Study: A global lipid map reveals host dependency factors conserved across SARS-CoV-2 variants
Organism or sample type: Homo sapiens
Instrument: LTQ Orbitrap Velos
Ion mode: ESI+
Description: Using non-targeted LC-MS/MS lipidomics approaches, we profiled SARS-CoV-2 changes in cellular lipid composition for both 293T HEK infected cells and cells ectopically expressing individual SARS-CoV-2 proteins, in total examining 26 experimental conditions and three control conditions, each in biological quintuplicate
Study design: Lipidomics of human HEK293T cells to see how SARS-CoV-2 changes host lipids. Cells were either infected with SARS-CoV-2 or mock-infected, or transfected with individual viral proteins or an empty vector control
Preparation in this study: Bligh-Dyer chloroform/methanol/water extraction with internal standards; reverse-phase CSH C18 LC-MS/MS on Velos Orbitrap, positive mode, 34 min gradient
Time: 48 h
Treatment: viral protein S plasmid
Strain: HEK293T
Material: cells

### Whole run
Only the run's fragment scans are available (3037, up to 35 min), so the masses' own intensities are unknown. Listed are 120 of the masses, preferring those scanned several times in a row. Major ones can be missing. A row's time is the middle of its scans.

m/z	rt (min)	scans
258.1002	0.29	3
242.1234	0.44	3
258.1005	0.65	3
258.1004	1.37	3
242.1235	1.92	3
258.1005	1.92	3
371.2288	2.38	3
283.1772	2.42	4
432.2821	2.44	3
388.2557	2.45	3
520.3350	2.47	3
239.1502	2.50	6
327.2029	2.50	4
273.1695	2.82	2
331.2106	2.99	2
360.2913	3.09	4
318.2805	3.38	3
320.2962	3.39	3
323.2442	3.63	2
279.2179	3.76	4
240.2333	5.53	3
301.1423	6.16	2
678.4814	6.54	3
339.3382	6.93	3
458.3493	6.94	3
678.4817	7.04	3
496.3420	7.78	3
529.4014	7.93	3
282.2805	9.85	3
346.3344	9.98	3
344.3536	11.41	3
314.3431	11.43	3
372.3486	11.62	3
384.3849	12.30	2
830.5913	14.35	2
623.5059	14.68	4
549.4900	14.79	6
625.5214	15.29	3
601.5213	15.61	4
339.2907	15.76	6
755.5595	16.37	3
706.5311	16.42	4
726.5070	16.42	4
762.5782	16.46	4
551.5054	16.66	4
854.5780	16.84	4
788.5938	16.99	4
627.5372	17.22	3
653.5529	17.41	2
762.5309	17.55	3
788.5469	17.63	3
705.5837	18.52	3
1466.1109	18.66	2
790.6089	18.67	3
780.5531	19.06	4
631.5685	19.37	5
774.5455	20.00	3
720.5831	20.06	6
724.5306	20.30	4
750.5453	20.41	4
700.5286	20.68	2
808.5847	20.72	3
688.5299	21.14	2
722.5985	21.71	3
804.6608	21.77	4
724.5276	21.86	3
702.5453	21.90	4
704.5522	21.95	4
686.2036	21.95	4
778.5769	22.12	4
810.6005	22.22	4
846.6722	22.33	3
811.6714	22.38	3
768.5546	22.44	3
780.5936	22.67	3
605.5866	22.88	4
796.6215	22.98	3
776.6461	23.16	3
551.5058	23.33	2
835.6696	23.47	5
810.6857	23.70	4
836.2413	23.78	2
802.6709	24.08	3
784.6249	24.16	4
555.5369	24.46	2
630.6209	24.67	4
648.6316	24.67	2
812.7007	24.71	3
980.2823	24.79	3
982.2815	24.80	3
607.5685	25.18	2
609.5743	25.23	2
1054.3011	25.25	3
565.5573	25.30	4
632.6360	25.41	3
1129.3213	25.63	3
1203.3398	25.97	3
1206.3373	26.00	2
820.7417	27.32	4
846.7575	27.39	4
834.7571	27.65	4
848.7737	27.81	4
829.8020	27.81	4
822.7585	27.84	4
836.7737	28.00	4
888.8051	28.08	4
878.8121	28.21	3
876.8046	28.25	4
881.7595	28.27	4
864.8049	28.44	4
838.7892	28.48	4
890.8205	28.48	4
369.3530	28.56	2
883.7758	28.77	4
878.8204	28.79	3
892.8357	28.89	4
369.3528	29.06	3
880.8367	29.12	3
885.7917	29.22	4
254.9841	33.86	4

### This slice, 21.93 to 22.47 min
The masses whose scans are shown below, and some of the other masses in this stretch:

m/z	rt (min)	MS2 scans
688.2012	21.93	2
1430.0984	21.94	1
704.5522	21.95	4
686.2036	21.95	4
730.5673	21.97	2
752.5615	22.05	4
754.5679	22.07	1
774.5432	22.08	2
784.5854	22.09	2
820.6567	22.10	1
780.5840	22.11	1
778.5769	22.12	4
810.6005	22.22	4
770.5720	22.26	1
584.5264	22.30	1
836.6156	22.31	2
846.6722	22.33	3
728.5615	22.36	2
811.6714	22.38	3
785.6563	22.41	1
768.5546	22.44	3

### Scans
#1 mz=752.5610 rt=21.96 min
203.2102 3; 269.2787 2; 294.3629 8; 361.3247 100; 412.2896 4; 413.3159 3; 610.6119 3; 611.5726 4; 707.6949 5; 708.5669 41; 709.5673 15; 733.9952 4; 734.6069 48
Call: A weak lead: PE 38:3, C43H80NO8P, [M+H-H2O]+.

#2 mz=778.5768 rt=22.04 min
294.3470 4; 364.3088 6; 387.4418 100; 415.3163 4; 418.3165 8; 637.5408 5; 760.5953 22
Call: Ion formula probably C45H81NO7P+. Some main peaks are unassigned, so the spectrum may be mixed.

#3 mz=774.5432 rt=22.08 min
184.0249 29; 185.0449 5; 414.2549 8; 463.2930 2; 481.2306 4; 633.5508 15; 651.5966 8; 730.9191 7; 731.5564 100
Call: Ion formula probably C43H78NNaO7P+. A better scan would help confirm this. Some main peaks are unassigned, so the spectrum may be mixed.

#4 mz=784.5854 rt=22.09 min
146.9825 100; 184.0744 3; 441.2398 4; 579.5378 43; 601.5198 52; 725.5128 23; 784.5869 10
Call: Ion formula probably C42H84NNaO8P+.
Fragment ions: 784.5869 = C42H84NNaO8P+ precursor; 725.5128 = C39H75NaO8P+; 579.5378 = C37H71O4+; 441.2398 = C21H39NaO6P+; 146.9825 = C2H5NaO4P+

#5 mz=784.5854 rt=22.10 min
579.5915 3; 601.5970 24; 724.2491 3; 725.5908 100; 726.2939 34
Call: Ion formula probably C42H84NNaO8P+. A better scan would help confirm this.

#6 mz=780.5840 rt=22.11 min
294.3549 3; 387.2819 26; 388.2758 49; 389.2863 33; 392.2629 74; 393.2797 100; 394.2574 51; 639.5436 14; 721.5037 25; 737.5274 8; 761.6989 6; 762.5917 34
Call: Ion formula probably C45H81NO7P+. The selected precursor is its M+2 isotope peak.

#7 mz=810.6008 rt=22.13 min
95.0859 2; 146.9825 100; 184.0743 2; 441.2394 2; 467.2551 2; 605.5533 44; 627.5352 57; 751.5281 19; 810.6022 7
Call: Ion formula C44H86NNaO8P+; adduct and structure open. A better scan would help confirm this.
Fragment ions: 810.6022 = C44H86NNaO8P+ precursor; 751.5281 = C41H77NaO8P+; 605.5533 = C39H73O4+; 146.9825 = C2H5NaO4P+

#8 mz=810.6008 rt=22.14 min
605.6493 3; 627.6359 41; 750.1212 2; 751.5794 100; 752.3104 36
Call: Ion formula C44H86NNaO8P+; adduct and structure open. A better scan would help confirm this.

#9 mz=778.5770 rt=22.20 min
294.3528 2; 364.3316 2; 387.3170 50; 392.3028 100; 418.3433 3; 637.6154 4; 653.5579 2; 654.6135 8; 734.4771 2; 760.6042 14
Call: Ion formula C45H81NO7P+; adduct and structure open. A better scan would help confirm this.

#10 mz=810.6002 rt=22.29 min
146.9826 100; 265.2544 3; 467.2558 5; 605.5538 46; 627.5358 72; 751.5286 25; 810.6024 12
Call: Ion formula probably C44H86NNaO8P+. A better scan would help confirm this.
Fragment ions: 810.6024 = C44H86NNaO8P+ precursor; 751.5286 = C41H77NaO8P+; 605.5538 = C39H73O4+; 467.2558 = C23H41NaO6P+; 146.9826 = C2H5NaO4P+

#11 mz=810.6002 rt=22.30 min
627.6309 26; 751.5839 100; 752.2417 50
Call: Ion formula probably C44H86NNaO8P+. A better scan would help confirm this.

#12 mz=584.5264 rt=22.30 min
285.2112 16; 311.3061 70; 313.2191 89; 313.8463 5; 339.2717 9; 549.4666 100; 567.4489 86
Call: Ion formula C35H70NO5+; adduct and structure open. A better scan would help confirm this. Some main peaks are unassigned, so the spectrum may be mixed.

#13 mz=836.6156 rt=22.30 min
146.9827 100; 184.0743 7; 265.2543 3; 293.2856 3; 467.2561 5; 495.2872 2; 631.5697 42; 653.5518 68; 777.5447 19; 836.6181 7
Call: Likely formula C46H88NO8P ([M+Na]+, ion C46H88NNaO8P+). Class: Glycerophospholipids. A better scan would help confirm this.
Fragment ions: 836.6181 = C46H88NNaO8P+ precursor; 777.5447 = C43H79NaO8P+; 631.5697 = C41H75O4+; 467.2561 = C23H41NaO6P+; 146.9827 = C2H5NaO4P+

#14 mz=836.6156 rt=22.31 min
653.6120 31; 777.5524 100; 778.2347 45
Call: Ion formula probably C46H88NNaO8P+. A better scan would help confirm this. Some main peaks are unassigned, so the spectrum may be mixed.

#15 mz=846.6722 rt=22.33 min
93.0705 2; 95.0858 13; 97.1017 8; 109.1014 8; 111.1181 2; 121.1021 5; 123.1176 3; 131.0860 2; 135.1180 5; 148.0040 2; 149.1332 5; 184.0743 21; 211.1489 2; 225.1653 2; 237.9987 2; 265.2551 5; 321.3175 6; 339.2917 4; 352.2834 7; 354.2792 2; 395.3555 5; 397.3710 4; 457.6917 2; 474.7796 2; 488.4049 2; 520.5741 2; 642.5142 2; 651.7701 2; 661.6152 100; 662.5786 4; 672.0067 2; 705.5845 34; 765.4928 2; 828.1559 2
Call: Low-mass fragments fit 121.1021 C9H13+, 109.1014 C8H13+, 97.1017 C7H13+, 95.0858 C7H11+.

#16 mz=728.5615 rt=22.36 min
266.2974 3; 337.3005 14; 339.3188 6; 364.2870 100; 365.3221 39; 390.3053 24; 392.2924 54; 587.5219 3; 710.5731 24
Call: Likely formula C41H78NO7P ([M+H]+, ion C41H79NO7P+). Class: Glycerophospholipids. A better scan would help confirm this.
Fragment ions: 365.3221 = C27H41+; 364.2870 = C22H38NO3+

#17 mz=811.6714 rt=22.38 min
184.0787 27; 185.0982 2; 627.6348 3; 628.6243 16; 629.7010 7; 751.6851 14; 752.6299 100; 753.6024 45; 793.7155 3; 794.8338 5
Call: Ion formula C47H92N2O6P+; adduct and structure open. A better scan would help confirm this.

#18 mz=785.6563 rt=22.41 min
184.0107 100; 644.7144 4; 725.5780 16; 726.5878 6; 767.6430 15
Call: Ion formula probably C45H90N2O6P+. A better scan would help confirm this.

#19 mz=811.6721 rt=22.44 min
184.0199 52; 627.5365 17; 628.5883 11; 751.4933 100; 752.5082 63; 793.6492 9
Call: Ion formula probably C47H92N2O6P+. Some main peaks are unassigned, so the spectrum may be mixed.

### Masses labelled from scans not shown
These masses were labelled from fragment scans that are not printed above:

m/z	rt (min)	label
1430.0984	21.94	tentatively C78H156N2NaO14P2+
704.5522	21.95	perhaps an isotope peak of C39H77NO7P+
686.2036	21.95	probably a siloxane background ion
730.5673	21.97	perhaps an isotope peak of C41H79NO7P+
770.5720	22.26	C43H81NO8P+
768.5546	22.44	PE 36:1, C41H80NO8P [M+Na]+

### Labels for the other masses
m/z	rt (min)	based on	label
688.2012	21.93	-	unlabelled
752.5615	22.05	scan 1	tentatively PE 38:3, C43H80NO8P [M+H-H2O]+
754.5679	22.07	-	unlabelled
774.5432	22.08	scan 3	tentatively C43H78NNaO7P+ (the spectrum may be mixed)
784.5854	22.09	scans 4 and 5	tentatively C42H84NNaO8P+
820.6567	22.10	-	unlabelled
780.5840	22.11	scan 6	perhaps an isotope peak of C45H81NO7P+
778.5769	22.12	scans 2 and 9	tentatively C45H81NO7P+ (the spectrum may be mixed)
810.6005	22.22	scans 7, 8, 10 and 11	probably C44H86NNaO8P+
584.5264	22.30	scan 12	probably C35H70NO5+ (the spectrum may be mixed)
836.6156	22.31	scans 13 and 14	probably C46H88NO8P [M+Na]+
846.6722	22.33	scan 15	unlabelled
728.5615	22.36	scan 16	probably C41H78NO7P [M+H]+
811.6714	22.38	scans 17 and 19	probably C47H92N2O6P+
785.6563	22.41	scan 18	tentatively C45H90N2O6P+